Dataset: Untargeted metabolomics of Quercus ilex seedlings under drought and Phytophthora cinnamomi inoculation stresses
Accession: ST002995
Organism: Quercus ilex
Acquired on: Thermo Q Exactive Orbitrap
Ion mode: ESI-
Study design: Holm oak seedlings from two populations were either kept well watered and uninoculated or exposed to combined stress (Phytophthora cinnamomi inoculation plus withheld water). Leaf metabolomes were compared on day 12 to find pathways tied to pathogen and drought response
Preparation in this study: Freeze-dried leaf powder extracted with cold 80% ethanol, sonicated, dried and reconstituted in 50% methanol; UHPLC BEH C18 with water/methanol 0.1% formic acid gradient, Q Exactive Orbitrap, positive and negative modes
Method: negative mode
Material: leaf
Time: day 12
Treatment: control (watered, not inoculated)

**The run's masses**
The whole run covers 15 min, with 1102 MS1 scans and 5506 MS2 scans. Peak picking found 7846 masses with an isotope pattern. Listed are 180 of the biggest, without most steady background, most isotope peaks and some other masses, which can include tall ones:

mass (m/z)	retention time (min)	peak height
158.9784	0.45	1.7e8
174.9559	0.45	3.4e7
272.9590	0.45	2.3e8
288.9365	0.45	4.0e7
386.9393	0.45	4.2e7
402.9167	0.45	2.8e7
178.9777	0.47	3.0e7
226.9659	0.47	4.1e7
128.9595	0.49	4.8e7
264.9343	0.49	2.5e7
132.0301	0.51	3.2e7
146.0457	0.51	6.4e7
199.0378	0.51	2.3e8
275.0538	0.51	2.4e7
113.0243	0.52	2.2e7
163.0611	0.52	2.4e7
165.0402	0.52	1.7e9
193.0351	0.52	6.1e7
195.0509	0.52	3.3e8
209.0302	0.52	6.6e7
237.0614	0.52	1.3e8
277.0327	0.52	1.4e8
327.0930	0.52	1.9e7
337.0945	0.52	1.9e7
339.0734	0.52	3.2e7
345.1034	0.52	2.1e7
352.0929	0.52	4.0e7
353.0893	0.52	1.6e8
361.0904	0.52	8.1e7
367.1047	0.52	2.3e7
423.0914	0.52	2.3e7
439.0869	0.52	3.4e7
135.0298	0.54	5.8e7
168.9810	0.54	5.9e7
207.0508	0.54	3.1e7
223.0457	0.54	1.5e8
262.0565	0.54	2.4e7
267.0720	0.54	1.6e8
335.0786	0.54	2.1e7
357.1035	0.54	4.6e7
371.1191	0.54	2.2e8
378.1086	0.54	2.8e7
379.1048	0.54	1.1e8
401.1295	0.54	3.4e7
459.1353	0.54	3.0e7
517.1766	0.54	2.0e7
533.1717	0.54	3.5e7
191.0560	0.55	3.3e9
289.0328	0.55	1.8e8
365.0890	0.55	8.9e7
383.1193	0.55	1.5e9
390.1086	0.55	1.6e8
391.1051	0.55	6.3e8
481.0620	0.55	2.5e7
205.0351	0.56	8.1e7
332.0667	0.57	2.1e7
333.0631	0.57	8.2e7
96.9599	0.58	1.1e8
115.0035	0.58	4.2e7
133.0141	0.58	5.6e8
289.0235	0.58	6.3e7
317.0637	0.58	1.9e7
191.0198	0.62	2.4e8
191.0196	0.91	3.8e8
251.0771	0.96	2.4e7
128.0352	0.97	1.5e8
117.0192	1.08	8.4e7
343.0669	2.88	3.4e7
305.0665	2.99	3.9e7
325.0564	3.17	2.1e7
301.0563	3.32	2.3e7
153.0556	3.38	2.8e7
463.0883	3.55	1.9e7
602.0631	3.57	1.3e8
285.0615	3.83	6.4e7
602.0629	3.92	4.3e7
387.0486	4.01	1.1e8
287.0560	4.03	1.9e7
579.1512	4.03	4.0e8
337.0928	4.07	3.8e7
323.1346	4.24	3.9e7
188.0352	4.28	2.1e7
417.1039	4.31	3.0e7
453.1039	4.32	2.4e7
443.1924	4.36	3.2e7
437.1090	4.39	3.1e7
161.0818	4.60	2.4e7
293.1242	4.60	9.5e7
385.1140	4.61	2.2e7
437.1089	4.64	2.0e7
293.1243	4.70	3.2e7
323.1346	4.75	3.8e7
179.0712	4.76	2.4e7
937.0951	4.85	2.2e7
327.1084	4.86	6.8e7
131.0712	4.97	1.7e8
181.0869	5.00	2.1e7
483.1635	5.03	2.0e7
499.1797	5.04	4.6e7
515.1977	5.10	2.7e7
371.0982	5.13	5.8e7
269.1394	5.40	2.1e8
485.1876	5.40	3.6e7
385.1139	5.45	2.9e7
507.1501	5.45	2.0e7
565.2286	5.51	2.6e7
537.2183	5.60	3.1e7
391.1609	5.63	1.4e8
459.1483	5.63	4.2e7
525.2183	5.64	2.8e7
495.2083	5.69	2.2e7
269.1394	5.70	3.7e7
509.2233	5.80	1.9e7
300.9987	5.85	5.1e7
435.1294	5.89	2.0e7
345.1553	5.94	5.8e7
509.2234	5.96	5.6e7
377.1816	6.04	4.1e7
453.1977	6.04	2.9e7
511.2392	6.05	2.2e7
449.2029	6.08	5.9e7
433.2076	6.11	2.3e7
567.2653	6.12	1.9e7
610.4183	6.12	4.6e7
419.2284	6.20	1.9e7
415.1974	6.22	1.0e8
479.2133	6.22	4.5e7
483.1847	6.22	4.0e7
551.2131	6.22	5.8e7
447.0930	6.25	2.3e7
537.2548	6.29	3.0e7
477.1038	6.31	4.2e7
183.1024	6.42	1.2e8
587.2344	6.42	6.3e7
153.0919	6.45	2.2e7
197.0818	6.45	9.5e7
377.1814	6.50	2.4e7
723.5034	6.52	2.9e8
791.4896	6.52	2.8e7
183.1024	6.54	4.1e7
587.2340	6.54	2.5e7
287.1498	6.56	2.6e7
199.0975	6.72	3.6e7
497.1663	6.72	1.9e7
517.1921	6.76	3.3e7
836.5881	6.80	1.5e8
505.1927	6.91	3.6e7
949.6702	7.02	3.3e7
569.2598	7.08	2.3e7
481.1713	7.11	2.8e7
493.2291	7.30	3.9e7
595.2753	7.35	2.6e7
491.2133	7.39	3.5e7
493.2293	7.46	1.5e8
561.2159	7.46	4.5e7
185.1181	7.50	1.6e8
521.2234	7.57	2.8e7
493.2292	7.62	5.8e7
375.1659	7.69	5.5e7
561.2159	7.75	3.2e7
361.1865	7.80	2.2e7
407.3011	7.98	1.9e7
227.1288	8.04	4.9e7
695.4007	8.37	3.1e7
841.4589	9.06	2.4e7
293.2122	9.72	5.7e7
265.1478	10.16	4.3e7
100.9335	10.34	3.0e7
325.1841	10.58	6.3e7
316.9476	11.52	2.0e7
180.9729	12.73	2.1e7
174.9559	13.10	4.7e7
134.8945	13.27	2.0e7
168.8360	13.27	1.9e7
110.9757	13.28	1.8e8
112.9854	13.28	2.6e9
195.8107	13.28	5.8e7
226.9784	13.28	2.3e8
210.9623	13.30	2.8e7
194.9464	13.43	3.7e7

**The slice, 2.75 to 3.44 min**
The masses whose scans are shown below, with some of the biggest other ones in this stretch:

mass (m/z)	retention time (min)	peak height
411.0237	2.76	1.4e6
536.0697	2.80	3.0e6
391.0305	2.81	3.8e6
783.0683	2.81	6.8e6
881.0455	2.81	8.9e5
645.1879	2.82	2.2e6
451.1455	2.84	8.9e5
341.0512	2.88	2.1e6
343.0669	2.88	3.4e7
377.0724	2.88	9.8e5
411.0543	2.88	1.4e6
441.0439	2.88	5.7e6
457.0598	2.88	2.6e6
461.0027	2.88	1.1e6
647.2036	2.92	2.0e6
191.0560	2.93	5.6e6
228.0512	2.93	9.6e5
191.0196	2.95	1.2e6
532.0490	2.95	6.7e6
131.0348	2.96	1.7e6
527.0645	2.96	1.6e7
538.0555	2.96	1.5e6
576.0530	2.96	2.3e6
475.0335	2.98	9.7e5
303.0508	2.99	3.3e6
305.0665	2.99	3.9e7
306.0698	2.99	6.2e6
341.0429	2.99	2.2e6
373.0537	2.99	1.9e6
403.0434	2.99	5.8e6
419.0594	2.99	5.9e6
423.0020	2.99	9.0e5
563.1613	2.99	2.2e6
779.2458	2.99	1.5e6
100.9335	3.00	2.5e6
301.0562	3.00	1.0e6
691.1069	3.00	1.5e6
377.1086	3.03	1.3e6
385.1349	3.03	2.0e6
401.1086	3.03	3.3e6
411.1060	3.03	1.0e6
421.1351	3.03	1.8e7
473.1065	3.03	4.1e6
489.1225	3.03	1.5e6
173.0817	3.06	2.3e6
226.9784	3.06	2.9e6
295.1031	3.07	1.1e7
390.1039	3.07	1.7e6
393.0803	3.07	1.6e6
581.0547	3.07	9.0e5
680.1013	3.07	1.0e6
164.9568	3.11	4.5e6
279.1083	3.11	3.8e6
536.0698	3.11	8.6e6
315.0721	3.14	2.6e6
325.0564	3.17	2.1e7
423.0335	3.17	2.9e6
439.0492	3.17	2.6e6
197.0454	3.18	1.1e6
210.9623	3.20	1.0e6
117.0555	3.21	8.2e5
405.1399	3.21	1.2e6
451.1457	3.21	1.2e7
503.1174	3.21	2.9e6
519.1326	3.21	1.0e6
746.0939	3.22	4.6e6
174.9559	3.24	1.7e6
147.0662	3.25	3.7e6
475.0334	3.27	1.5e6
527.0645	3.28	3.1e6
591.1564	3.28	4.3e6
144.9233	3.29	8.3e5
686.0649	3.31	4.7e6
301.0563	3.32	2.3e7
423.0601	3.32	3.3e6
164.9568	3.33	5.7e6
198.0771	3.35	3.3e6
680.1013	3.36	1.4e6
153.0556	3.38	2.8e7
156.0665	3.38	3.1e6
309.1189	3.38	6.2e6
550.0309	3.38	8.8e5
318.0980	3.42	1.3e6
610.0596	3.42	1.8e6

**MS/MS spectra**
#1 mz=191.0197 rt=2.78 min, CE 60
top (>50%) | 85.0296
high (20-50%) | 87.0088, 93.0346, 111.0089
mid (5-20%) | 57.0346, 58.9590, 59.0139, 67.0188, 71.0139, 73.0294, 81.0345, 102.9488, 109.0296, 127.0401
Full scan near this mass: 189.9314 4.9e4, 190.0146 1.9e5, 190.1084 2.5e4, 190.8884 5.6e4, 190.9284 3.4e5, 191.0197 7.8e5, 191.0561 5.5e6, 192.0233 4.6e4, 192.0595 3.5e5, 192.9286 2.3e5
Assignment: Citric acid, O=C(O)CC(O)(CC(=O)O)C(=O)O; C6H8O7, [M-H]-. No standard was run. Likely class: Carboxylic acids and derivatives.
Candidates for C6H8O7 [M-H]-, with the chance of each:
  Citric acid, O=C(O)CC(O)(CC(=O)O)C(=O)O (0.92)
  not listed (0.08)
Annotated peaks:
  111.0089: C5H3O3-
  87.0088: C3H3O3-
  85.0296: C4H5O2-
  73.0294: C3H5O2-
  71.0139: C3H3O2-
  67.0188: C4H3O-
  59.0139: C2H3O2- acetate or sugar cross-ring ion
  57.0346: C3H5O-

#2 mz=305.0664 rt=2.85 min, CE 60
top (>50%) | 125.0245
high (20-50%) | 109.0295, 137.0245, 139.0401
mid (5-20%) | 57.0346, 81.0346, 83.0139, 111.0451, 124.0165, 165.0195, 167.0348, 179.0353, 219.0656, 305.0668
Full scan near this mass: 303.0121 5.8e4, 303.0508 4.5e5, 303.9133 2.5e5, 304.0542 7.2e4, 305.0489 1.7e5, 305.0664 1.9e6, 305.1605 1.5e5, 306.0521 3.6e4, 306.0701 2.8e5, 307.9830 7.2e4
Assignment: [M-H]- of Epigallocatechin (C15H14O7); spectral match. Oc1cc(O)c2c(c1)OC(c1cc(O)c(O)c(O)c1)C(O)C2. Belongs to Phenylpropanoids and polyketides > Flavonoids.
Annotated peaks:
  305.0668: C15H13O7- (precursor)
  219.0656: C12H11O4-
  179.0353: C9H7O4- (*C1Oc2cc(O)cc(O)c2CC1O)
  167.0348: C8H7O4-
  165.0195: C8H5O4-
  139.0401: C7H7O3-
  137.0245: C7H5O3-
  125.0245: C6H5O3- (*c1cc(O)c(O)c(O)c1)
  124.0165: C6H4O3-•
  111.0451: C6H7O2-
  109.0295: C6H5O2-
  83.0139: C4H3O2-
  81.0346: C5H5O-
  57.0346: C3H5O-

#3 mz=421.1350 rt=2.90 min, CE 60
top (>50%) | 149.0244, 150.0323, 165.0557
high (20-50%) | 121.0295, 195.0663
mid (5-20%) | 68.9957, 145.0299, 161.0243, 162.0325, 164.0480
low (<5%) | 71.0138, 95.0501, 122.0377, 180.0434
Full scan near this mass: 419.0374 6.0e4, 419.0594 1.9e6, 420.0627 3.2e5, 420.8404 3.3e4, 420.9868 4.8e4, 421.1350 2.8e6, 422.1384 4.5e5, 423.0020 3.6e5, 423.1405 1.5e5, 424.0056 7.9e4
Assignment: Composition C17H25O12-; not identified further. Likely class: Organooxygen compounds.
Annotated peaks:
  195.0663: C10H11O4-
  165.0557: C9H9O3-
  164.0480: C9H8O3-•
  161.0243: C9H5O3-
  150.0323: C8H6O3-•
  149.0244: C8H5O3-
  145.0299: C9H5O2-
  121.0295: C7H5O2-
  71.0138: C3H3O2-

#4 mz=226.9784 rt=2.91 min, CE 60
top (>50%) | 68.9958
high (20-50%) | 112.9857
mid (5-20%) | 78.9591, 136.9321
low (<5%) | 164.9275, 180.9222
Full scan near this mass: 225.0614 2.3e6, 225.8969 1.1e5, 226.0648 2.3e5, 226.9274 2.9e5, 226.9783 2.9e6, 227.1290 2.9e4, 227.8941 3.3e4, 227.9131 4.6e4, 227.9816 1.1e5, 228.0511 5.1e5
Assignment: Composition C4HF6O4-; not identified further. Likely class: Carboxylic acids and derivatives.
Annotated peaks:
  112.9857: C2F3O2-
  68.9958: CF3-

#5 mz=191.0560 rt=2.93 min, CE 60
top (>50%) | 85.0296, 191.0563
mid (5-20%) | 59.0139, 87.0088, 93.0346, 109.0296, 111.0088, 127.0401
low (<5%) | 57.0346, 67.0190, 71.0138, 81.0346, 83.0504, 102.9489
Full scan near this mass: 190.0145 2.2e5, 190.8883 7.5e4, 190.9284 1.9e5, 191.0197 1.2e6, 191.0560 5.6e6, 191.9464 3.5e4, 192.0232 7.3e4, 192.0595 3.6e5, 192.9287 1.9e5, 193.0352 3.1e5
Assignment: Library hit: Quinic acid; C7H12O6; [M-H]-; O=C(O)C1(O)CC(O)C(O)C(O)C1. Class: Organooxygen compounds.
Annotated peaks:
  191.0563: C7H11O6- (precursor)
  127.0401: C6H7O3-
  109.0296: C6H5O2-
  93.0346: C6H5O-
  87.0088: C3H3O3-
  85.0296: C4H5O2-
  83.0504: C5H7O-
  81.0346: C5H5O-
  71.0138: C3H3O2-
  67.0190: C4H3O-
  59.0139: C2H3O2- acetate or sugar cross-ring ion
  57.0346: C3H5O-

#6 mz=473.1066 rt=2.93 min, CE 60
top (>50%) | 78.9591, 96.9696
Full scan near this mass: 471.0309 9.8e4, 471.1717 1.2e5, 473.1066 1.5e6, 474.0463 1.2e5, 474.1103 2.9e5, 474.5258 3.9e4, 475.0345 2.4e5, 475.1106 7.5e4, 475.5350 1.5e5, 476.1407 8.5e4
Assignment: Ion formula probably C16H26O14P-. A better scan would help confirm this.
Annotated peaks:
  96.9696: H2O4P-
  78.9591: O3P-

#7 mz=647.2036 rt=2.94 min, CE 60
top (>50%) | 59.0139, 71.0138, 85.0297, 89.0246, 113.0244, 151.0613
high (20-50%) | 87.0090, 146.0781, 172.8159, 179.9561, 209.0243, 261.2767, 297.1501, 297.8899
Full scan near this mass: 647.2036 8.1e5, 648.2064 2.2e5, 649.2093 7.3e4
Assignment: Composition C24H39O20-; not identified further.
Annotated peaks:
  297.1501: C19H21O3-
  151.0613: C5H11O5-
  113.0244: C5H5O3-
  89.0246: C3H5O3-
  87.0090: C3H3O3-
  85.0297: C4H5O2-
  71.0138: C3H3O2-
  59.0139: C2H3O2-

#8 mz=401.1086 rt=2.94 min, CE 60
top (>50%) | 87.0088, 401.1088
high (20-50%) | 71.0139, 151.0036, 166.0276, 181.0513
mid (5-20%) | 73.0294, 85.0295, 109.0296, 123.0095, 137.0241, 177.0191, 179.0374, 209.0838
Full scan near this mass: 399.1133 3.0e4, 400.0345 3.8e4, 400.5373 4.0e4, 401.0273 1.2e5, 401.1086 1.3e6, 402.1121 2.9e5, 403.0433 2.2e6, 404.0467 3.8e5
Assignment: Ion formula probably C17H21O11-.
Candidates for C17H22O11 [M-H]-, with the chance of each:
  COc1cc(C2OC3OC(C(=O)O)C(O)C(O)C3OC2CO)cc(OC)c1O (in silico) (0.06)
  COc1cc(C2OC3C(OC2CO)OC(C(=O)O)C(O)C3O)cc(OC)c1O (in silico) (0.05)
  not listed (0.89)
Annotated peaks:
  401.1088: C17H21O11- (precursor)
  181.0513: C9H9O4-
  177.0191: C9H5O4-
  166.0276: C8H6O4-•
  137.0241: C7H5O3-
  109.0296: C6H5O2-
  87.0088: C3H3O3-
  85.0295: C4H5O2-
  73.0294: C3H5O2-
  71.0139: C3H3O2-

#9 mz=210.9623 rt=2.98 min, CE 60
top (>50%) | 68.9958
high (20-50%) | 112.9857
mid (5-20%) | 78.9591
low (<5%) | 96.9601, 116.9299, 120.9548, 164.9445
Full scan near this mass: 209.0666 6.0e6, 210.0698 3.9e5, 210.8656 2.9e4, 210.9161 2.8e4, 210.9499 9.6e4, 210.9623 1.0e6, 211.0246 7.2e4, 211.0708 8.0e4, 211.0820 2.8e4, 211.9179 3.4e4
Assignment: Likely inorganic or metal-containing ion.

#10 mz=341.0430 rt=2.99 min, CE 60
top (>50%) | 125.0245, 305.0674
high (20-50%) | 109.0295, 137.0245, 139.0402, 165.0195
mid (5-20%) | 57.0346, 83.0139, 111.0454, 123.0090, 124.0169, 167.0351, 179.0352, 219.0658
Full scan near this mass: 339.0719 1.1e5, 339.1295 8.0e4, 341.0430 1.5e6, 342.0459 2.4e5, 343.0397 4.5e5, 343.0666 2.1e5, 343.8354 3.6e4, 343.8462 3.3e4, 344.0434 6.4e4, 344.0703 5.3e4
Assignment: Appears at about the same time as scan 2, and together they fit one molecule, C15H14O7, as [M-H]- there and [M+Cl]- here. [M+Cl]- of C15H14O7; probably Epigallocatechin, Oc1cc(O)c2c(c1)OC(c1cc(O)c(O)c(O)c1)C(O)C2 or a near isomer.
Candidates for C15H14O7 [M+Cl]-, with the chance of each:
  Epigallocatechin, Oc1cc(O)c2c(c1)OC(c1cc(O)c(O)c(O)c1)C(O)C2 (0.49)
  Oc1cc(O)c2c(c1)OC(c1ccc(O)c(O)c1O)C(O)C2 (0.07)
  Oc1cc(O)c(C2Oc3cc(O)cc(O)c3CC2O)c(O)c1 (0.06)
  1,3-bis(2,4,6-trihydroxyphenyl)propan-2-one, O=C(Cc1c(O)cc(O)cc1O)Cc1c(O)cc(O)cc1O (0.04)
  not listed (0.34)
Annotated peaks:
  305.0674: C15H13O7-
  219.0658: C12H11O4-
  179.0352: C9H7O4-
  167.0351: C8H7O4-
  165.0195: C8H5O4-
  139.0402: C7H7O3-
  137.0245: C7H5O3-
  125.0245: C6H5O3-
  124.0169: C6H4O3-•
  111.0454: C6H7O2-
  109.0295: C6H5O2-
  83.0139: C4H3O2-
  57.0346: C3H5O-

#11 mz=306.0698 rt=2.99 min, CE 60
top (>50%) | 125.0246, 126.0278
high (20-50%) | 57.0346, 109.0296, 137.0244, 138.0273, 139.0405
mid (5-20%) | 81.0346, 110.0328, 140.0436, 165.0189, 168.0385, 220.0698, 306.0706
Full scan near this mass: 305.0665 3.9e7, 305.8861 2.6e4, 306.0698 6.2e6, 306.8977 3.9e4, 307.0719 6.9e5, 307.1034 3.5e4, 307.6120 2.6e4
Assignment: Likely Epigallocatechin, Oc1cc(O)c2c(c1)OC(c1cc(O)c(O)c(O)c1)C(O)C2 (C15H14O7, [M-H]-). The selected precursor is its M+1 isotope peak.

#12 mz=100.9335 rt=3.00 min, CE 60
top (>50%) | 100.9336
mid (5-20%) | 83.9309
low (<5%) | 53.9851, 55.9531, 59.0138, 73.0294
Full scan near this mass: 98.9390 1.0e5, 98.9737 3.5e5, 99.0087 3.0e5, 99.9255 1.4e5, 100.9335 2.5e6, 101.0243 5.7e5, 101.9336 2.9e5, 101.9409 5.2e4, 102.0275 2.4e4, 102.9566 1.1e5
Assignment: Likely inorganic or metal-containing ion. A better scan would help confirm this.

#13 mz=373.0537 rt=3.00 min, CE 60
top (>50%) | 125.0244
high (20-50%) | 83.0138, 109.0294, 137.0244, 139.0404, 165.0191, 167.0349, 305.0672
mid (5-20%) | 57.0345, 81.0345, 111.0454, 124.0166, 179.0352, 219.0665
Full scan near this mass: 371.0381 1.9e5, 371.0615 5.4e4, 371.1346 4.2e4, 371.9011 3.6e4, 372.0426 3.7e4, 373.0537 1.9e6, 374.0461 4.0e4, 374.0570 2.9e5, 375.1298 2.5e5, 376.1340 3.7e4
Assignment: Appears at about the same time as scan 2, and the two masses fit one molecule, C15H14O7, as [M-H]- there and [M-H+HCOONa]- here. So this ion is probably C16H14NaO9-.
Annotated peaks:
  305.0672: C15H13O7-
  219.0665: C12H11O4-
  179.0352: C9H7O4-
  167.0349: C8H7O4-
  165.0191: C8H5O4-
  139.0404: C7H7O3-
  137.0244: C7H5O3-
  125.0244: C6H5O3-
  124.0166: C6H4O3-•
  111.0454: C6H7O2-
  109.0294: C6H5O2-
  83.0138: C4H3O2-
  81.0345: C5H5O-
  57.0345: C3H5O-

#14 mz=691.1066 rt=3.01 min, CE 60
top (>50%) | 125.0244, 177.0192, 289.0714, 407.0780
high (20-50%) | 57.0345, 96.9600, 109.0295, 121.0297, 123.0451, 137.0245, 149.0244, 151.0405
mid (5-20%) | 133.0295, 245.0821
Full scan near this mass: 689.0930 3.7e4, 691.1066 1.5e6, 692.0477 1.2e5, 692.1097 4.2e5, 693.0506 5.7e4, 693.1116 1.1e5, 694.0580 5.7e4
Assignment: Small ions: 125.0244 C6H5O3-, 123.0451 C7H7O2-, 109.0295 C6H5O2-, 57.0345 C3H5O-.

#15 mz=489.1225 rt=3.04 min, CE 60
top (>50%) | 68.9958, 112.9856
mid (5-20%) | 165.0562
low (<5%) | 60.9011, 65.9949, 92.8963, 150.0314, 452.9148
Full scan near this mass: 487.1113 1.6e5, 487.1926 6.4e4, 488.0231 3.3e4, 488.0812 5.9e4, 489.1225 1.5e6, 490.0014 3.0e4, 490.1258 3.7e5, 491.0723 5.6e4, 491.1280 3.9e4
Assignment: Appears at about the same time as scan 3, and the two masses fit one molecule, C16H24O10, as [M+HCOO]- there and [M+HCOO+HCOONa]- here. So this ion is probably C18H26NaO14-.
Annotated peaks:
  165.0562: C9H9O3-
  112.9856: C2H2NaO4-
  68.9958: CH2NaO2-

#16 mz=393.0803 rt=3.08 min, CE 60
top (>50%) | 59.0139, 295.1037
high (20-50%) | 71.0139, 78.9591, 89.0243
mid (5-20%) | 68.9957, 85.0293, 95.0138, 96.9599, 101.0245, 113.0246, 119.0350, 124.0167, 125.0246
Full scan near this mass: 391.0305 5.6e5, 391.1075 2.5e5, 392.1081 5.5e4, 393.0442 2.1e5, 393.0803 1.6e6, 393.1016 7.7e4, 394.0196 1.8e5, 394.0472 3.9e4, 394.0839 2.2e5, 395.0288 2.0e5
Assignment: C11H22O13P-; most likely C11H23O13P as [M-H]-. No structure assigned.
Annotated peaks:
  295.1037: C11H19O9-
  125.0246: C6H5O3-
  124.0167: C6H4O3-•
  119.0350: C4H7O4-
  113.0246: C5H5O3-
  101.0245: C4H5O3-
  95.0138: C5H3O2-
  89.0243: C3H5O3-
  85.0293: C4H5O2-
  78.9591: O3P-
  71.0139: C3H3O2-
  59.0139: C2H3O2-

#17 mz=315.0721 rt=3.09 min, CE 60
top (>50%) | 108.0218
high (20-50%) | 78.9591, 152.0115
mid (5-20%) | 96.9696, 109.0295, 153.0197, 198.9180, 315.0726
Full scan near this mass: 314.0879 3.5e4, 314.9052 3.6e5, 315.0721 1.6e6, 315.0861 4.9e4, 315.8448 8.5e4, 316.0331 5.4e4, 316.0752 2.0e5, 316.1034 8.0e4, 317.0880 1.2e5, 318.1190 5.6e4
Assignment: C13H15O9-; most likely C13H16O9 as [M-H]-. No structure assigned. Likely class: Organooxygen compounds.
Candidates for C13H16O9 [M-H]-, with the chance of each:
  gentisic acid 5-O-beta-glucoside, O=C(O)c1cc(OC2OC(CO)C(O)C(O)C2O)ccc1O (0.15)
  Protocatechuic acid 4-O-beta-glucoside, O=C(O)c1ccc(OC2OC(CO)C(O)C(O)C2O)c(O)c1 (0.04)
  2,3-dihydroxybenzoic acid 3-O-glucoside, O=C(O)c1cccc(OC2OC(CO)C(O)C(O)C2O)c1O (0.03)
  2,5-dihydroxybenzoic acid 2-O-glucoside, O=C(O)c1cc(O)ccc1OC1OC(CO)C(O)C(O)C1O (0.03)
  not listed (0.75)
Annotated peaks:
  315.0726: C13H15O9- (precursor)
  153.0197: C7H5O4-
  152.0115: C7H4O4-•
  109.0295: C6H5O2-
  108.0218: C6H4O2-•

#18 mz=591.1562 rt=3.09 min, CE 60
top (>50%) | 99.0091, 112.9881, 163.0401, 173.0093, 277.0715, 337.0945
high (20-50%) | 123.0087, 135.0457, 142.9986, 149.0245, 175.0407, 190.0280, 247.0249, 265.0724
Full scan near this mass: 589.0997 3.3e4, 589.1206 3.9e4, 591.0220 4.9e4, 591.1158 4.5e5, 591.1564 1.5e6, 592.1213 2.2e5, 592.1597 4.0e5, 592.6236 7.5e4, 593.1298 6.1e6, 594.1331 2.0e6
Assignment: Ion formula probably C24H31O17-.
Annotated peaks:
  277.0715: C14H13O6-
  265.0724: C13H13O6-
  247.0249: C12H7O6-
  190.0280: C10H6O4-•
  175.0407: C10H7O3-
  173.0093: C6H5O6-
  163.0401: C9H7O3-
  149.0245: C8H5O3-
  142.9986: C5H3O5-
  135.0457: C8H7O2-
  112.9881: C4HO4-
  99.0091: C4H3O3-

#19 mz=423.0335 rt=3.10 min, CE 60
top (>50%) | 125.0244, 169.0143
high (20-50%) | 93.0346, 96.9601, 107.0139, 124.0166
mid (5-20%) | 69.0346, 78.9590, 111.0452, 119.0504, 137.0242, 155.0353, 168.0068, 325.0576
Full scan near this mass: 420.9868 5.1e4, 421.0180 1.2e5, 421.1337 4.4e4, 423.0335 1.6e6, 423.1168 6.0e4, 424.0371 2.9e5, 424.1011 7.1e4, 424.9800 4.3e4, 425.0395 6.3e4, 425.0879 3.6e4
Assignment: C14H16O13P-; most likely C14H17O13P as [M-H]-. No structure assigned. Likely class: Organooxygen compounds.
Annotated peaks:
  325.0576: C14H13O9-
  169.0143: C7H5O5-
  168.0068: C7H4O5-•
  155.0353: C7H7O4-
  137.0242: C7H5O3-
  125.0244: C6H5O3-
  124.0166: C6H4O3-•
  119.0504: C8H7O-
  111.0452: C6H7O2-
  93.0346: C6H5O-
  78.9590: O3P-
  69.0346: C4H5O-

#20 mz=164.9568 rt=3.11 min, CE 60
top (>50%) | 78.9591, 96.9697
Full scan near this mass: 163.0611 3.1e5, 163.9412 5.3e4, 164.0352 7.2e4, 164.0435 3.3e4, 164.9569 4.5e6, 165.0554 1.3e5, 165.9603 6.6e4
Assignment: [M+Na-2H]- of CH5O6P; a weak lead is dihydroxymethyl dihydrogen phosphate, O=P(O)(O)OC(O)O or something close to it. This ion alone may not settle the call.
Annotated peaks:
  96.9697: H2O4P-
  78.9591: O3P-

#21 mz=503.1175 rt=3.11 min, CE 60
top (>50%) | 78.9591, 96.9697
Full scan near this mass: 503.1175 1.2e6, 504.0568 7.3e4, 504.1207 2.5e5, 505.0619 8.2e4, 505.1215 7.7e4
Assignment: Ranked ion formulas (unconfirmed): C17H28O15P- 0.62. The first would be C17H29O15P as [M-H]-. Assuming C17H28O15P-: fragment formulas: 96.9697 H2O4P-, 78.9591 O3P-.

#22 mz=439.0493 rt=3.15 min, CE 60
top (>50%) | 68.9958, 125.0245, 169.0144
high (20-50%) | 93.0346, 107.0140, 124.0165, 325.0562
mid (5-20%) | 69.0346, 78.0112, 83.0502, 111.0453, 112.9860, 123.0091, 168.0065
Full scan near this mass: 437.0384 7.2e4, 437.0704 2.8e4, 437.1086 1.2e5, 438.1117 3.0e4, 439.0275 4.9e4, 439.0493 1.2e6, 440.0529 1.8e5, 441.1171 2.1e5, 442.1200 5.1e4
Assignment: Ion formula probably C16H14F3O11-.
Annotated peaks:
  325.0562: C14H13O9-
  169.0144: C7H5O5-
  168.0065: C7H4O5-•
  125.0245: C6H5O3-
  124.0165: C6H4O3-•
  112.9860: C2F3O2-
  111.0453: C6H7O2-
  93.0346: C6H5O-
  83.0502: C5H7O-
  69.0346: C4H5O-
  68.9958: CF3-

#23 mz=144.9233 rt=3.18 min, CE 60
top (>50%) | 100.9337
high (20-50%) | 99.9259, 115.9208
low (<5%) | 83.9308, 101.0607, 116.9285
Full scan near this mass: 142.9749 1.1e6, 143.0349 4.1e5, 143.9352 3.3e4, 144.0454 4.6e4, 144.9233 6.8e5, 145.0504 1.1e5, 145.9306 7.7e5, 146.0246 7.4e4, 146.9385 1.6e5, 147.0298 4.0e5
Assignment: Likely inorganic or metal-containing ion.

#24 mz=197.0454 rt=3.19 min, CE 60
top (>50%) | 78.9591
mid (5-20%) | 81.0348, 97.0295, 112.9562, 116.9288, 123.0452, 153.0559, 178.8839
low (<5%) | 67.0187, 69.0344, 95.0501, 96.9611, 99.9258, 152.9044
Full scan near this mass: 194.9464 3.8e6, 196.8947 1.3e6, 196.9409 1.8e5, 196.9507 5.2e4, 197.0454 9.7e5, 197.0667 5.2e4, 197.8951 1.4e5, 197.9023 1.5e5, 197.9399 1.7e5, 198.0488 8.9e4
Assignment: Ion formula probably C9H9O5-. This ion alone may not settle the call. Some main peaks are unassigned, so the spectrum may be mixed. The spectrum may be mixed.

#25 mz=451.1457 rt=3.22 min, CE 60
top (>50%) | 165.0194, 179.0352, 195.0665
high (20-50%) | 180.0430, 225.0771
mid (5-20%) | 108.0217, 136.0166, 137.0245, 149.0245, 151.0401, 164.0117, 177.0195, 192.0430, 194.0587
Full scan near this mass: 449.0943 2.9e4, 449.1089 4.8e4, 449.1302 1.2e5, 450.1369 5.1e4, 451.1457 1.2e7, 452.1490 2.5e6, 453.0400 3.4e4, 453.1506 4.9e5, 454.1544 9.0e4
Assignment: Composition C18H27O13-; not identified further.
Annotated peaks:
  225.0771: C11H13O5-
  195.0665: C10H11O4-
  194.0587: C10H10O4-•
  180.0430: C9H8O4-•
  179.0352: C9H7O4-
  177.0195: C9H5O4-
  165.0194: C8H5O4-
  151.0401: C8H7O3-
  149.0245: C8H5O3-
  137.0245: C7H5O3-
  136.0166: C7H4O3-•
  108.0217: C6H4O2-•

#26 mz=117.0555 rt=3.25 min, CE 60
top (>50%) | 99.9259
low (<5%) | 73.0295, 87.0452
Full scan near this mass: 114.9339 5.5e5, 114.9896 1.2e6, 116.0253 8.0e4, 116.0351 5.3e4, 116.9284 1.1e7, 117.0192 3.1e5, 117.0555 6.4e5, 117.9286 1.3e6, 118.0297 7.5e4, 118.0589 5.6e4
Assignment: Composition C5H9O3-; not identified further. The spectrum may be mixed.

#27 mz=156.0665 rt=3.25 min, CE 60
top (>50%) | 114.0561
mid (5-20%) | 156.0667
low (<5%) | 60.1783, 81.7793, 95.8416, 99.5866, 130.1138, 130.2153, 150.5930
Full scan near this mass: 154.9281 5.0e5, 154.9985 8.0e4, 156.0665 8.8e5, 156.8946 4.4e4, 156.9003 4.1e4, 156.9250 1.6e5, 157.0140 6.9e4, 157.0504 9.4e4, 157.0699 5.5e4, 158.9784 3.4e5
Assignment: [M-H]- of C7H11NO3; best candidate, uncertain: N-acetylproline, CC(=O)N1CCCC1C(=O)O. A better scan would help confirm this.
Candidates for C7H11NO3 [M-H]-, with the chance of each:
  N-acetylproline, CC(=O)N1CCCC1C(=O)O (0.53)
  not listed (0.47)
Annotated peaks:
  156.0667: C7H10NO3- (precursor)
  114.0561: C5H8NO2-

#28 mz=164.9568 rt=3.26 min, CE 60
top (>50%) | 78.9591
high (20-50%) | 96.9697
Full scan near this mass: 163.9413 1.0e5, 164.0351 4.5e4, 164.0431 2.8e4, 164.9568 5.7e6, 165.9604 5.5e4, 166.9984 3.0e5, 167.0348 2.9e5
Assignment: [M+Na-2H]- of CH5O6P; a weak lead is dihydroxymethyl dihydrogen phosphate, O=P(O)(O)OC(O)O or something close to it. This ion alone may not settle the call.
Annotated peaks:
  96.9697: H2O4P-
  78.9591: O3P-

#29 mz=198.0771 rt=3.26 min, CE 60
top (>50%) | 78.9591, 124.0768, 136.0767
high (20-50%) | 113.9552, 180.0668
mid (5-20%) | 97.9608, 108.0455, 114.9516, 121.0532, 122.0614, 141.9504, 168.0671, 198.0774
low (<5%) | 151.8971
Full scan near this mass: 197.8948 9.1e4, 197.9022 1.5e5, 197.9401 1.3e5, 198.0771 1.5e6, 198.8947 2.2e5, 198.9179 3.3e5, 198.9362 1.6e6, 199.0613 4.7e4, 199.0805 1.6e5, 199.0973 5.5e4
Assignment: C9H12NO4-; most likely C9H13NO4 as [M-H]-. No structure assigned.
Annotated peaks:
  198.0774: C9H12NO4- (precursor)
  180.0668: C9H10NO3-
  168.0671: C8H10NO3-
  136.0767: C8H10NO-
  124.0768: C7H10NO-
  122.0614: C7H8NO-
  108.0455: C6H6NO-

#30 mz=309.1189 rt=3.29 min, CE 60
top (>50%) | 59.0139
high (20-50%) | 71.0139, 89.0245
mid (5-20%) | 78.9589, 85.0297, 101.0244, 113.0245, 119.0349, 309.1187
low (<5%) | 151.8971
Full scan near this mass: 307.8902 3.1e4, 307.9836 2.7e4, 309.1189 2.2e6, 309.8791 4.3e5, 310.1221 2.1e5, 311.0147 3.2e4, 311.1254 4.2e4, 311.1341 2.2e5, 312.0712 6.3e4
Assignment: C12H21O9-; most likely C12H22O9 as [M-H]-. No structure assigned.
Annotated peaks:
  309.1187: C12H21O9- (precursor)
  119.0349: C4H7O4-
  113.0245: C5H5O3-
  101.0244: C4H5O3-
  89.0245: C3H5O3-
  85.0297: C4H5O2-
  71.0139: C3H3O2-
  59.0139: C2H3O2-

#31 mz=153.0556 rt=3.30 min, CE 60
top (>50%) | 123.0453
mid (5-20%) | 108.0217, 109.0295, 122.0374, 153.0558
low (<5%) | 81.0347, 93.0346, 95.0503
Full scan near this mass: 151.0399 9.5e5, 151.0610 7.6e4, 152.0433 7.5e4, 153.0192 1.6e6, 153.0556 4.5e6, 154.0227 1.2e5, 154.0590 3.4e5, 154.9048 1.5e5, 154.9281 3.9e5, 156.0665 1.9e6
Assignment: [M-H]- of C8H10O3; best candidate, uncertain: Hydroxytyrosol, OCCc1ccc(O)c(O)c1.
Candidates for C8H10O3 [M-H]-, with the chance of each:
  Hydroxytyrosol, OCCc1ccc(O)c(O)c1 (0.68)
  5-hydroxy-2-oxabicyclo[3.3.1]non-7-en-6-one, O=C1C=CC2CC1(O)CCO2 (0.06)
  4-hydroxy-4-(2-hydroxyethyl)cyclohexa-2,5-dien-1-one, O=C1C=CC(O)(CCO)C=C1 (0.04)
  not listed (0.22)
Annotated peaks:
  153.0558: C8H9O3- (precursor)
  123.0453: C7H7O2-
  109.0295: C6H5O2-
  95.0503: C6H7O-

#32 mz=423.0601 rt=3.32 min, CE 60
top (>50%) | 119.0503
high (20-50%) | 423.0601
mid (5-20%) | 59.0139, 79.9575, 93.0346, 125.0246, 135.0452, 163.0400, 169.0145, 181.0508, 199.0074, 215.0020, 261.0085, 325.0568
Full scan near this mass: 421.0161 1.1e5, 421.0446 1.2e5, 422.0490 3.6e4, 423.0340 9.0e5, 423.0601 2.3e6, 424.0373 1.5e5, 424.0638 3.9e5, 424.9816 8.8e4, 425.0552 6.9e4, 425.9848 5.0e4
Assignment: C15H19O12S-; most likely C15H20O12S as [M-H]-. No structure assigned.
Candidates for C15H20O12S [M-H]-, with the chance of each:
  O=C(O)C(Cc1ccc(OS(=O)(=O)O)cc1)OC1OC(CO)C(O)C(O)C1O (in silico) (0.10)
  O=C(OC1OC(CO)C(O)C(O)C1O)C(O)Cc1ccc(OS(=O)(=O)O)cc1 (in silico) (0.06)
  not listed (0.84)
Annotated peaks:
  423.0601: C15H19O12S- (precursor)
  325.0568: C14H13O9-
  261.0085: C9H9O7S-
  215.0020: C8H7O5S-
  199.0074: C8H7O4S-
  181.0508: C9H9O4-
  169.0145: C7H5O5-
  163.0400: C9H7O3-
  135.0452: C8H7O2-
  125.0246: C6H5O3-
  119.0503: C8H7O-
  93.0346: C6H5O-
  59.0139: C2H3O2-

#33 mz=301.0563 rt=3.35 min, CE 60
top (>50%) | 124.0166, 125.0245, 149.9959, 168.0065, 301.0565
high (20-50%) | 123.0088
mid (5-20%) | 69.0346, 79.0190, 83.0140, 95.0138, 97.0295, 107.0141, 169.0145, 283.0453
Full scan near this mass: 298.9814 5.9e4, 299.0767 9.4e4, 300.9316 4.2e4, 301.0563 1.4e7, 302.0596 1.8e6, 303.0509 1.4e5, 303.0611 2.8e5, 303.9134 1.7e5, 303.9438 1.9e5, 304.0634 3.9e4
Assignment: C12H13O9-; most likely C12H14O9 as [M-H]-. No structure assigned.
Annotated peaks:
  301.0565: C12H13O9- (precursor)
  283.0453: C12H11O8-
  169.0145: C7H5O5-
  168.0065: C7H4O5-•
  125.0245: C6H5O3-
  124.0166: C6H4O3-•
  97.0295: C5H5O2-
  95.0138: C5H3O2-
  83.0140: C4H3O2-
  79.0190: C5H3O-
  69.0346: C4H5O-

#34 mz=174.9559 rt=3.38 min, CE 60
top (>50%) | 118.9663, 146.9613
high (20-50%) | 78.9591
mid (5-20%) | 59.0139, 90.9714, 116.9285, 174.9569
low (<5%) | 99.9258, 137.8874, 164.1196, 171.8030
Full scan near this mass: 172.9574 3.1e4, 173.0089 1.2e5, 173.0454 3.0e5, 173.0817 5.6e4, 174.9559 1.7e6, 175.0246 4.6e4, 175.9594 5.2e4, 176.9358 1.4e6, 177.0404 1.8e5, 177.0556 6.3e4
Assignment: Likely inorganic or metal-containing ion.

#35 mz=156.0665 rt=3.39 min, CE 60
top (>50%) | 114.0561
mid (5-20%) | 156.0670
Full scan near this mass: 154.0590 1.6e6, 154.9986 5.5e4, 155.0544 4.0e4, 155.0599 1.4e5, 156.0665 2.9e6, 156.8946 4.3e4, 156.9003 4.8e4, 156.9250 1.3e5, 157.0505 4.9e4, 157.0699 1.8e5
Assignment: C7H10NO3-; most likely C7H11NO3 as [M-H]-. No structure assigned. A better scan would help confirm this.
Candidates for C7H11NO3 [M-H]-, with the chance of each:
  N-acetylproline, CC(=O)N1CCCC1C(=O)O (0.44)
  not listed (0.56)
Annotated peaks:
  156.0670: C7H10NO3- (precursor)
  114.0561: C5H8NO2-

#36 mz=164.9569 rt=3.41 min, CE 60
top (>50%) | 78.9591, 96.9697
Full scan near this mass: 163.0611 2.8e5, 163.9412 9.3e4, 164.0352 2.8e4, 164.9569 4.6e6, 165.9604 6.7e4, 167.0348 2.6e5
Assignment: [M+Na-2H]- of CH5O6P; a weak lead is dihydroxymethyl dihydrogen phosphate, O=P(O)(O)OC(O)O or something close to it. This ion alone may not settle the call.
Annotated peaks:
  96.9697: H2O4P-
  78.9591: O3P-

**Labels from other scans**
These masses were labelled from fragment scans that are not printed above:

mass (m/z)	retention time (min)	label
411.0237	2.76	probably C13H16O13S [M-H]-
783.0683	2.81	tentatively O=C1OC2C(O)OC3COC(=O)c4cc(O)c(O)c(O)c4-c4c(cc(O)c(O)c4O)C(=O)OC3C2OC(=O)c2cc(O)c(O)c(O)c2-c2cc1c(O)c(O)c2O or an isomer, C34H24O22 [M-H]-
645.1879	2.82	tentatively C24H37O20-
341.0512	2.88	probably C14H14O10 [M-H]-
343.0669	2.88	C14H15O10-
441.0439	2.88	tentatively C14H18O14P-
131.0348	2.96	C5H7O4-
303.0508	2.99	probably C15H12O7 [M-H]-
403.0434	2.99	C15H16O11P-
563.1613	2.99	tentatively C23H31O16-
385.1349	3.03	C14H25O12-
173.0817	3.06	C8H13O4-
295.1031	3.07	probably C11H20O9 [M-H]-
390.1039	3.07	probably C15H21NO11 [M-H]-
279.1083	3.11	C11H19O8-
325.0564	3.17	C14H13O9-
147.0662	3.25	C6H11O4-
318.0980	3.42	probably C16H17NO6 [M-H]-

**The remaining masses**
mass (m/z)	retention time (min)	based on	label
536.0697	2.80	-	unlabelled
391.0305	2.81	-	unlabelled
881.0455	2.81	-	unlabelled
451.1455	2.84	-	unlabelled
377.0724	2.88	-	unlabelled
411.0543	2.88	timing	probably [M-H+HCOONa]- of the molecule that gives 343.0669 (C14H16O10)
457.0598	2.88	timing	probably [M+CF3COO]- of the molecule that gives 343.0669 (C14H16O10)
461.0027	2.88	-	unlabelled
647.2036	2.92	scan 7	C24H39O20-
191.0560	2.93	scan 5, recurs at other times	putatively Quinic acid, C7H12O6 [M-H]- (perhaps background, or a peak's tail)
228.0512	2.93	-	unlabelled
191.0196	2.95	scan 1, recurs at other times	Citric acid, C6H8O7 [M-H]- (perhaps background, or a peak's tail)
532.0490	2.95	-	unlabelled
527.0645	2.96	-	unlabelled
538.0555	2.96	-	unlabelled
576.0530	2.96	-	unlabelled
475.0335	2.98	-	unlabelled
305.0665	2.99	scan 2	putatively Epigallocatechin, C15H14O7 [M-H]-
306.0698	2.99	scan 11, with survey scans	probably an isotope peak of 305.0665
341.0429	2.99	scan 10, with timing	probably [M+Cl]- of the molecule that gives 305.0665 (putatively Epigallocatechin)
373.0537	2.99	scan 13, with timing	probably [M-H+HCOONa]- of the molecule that gives 305.0665 (putatively Epigallocatechin)
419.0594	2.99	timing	probably [M+CF3COO]- of the molecule that gives 305.0665 (putatively Epigallocatechin)
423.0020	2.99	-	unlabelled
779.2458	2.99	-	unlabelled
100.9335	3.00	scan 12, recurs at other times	probably an inorganic or metal-containing ion (perhaps background, or a peak's tail)
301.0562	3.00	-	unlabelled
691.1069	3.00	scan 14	unlabelled
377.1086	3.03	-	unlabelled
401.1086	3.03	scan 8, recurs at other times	tentatively C17H21O11- (perhaps background, or a peak's tail)
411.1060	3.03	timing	probably [M+Cl]- of the molecule that gives 421.1351 (C16H24O10)
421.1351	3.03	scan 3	C17H25O12-, which with 411.1060 and 489.1225 fits [M+HCOO]- of C16H24O10
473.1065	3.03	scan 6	tentatively C16H26O14P-
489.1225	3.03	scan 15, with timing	probably [M+HCOO+HCOONa]- of the molecule that gives 421.1351 (C16H24O10)
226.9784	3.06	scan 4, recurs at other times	C4HF6O4- (perhaps background, or a peak's tail)
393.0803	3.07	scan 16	probably C11H23O13P [M-H]-
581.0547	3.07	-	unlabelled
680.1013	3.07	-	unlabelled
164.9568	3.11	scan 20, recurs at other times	tentatively dihydroxymethyl dihydrogen phosphate or an isomer, CH5O6P [M+Na-2H]- (perhaps background, or a peak's tail)
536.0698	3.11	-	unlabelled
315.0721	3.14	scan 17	probably C13H16O9 [M-H]-
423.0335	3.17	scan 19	probably C14H17O13P [M-H]-
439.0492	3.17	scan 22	tentatively C16H14F3O11-
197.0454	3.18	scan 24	tentatively C9H9O5- (the spectrum may be mixed)
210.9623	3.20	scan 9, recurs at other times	probably an inorganic or metal-containing ion (perhaps background, or a peak's tail)
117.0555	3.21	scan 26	probably C5H9O3- (the spectrum may be mixed)
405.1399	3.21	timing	probably [M-H]- of the molecule that gives 451.1457 (C17H26O11)
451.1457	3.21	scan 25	C18H27O13-, which with 405.1399 and 519.1326 fits [M+HCOO]- of C17H26O11
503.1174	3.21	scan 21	unlabelled
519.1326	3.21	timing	probably [M+HCOO+HCOONa]- of the molecule that gives 451.1457 (C17H26O11)
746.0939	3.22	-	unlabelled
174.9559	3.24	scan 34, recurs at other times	probably an inorganic or metal-containing ion (perhaps background, or a peak's tail)
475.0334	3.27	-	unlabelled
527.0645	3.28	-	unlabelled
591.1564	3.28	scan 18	tentatively C24H31O17-
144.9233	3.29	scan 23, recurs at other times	probably an inorganic or metal-containing ion (perhaps background, or a peak's tail)
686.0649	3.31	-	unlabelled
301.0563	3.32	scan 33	probably C12H14O9 [M-H]-
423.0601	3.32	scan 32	probably C15H20O12S [M-H]-
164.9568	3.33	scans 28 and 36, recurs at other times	tentatively dihydroxymethyl dihydrogen phosphate or an isomer, CH5O6P [M+Na-2H]- (perhaps background, or a peak's tail)
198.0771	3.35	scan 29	probably C9H13NO4 [M-H]-
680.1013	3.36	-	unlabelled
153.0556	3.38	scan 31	tentatively Hydroxytyrosol, C8H10O3 [M-H]-
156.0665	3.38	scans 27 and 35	tentatively N-acetylproline, C7H11NO3 [M-H]-
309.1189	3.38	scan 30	probably C12H22O9 [M-H]-
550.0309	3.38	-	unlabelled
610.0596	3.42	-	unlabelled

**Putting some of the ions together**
- At 2.88 min, 3 masses probably come from one molecule, C14H16O10: 343.0669 [M-H]-, 411.0543 [M-H+HCOONa]- and 457.0598 [M+CF3COO]-.
- At 2.99 min, 4 masses probably come from one molecule, putatively Epigallocatechin (C15H14O7): 305.0665 [M-H]-, 341.0429 [M+Cl]-, 373.0537 [M-H+HCOONa]- and 419.0594 [M+CF3COO]-.
- At 3.03 min, 3 masses probably come from one molecule, C16H24O10: 421.1351 [M+HCOO]-, 411.1060 [M+Cl]- and 489.1225 [M+HCOO+HCOONa]-.
- At 3.21 min, 3 masses probably come from one molecule, C17H26O11: 451.1457 [M+HCOO]-, 405.1399 [M-H]- and 519.1326 [M+HCOO+HCOONa]-.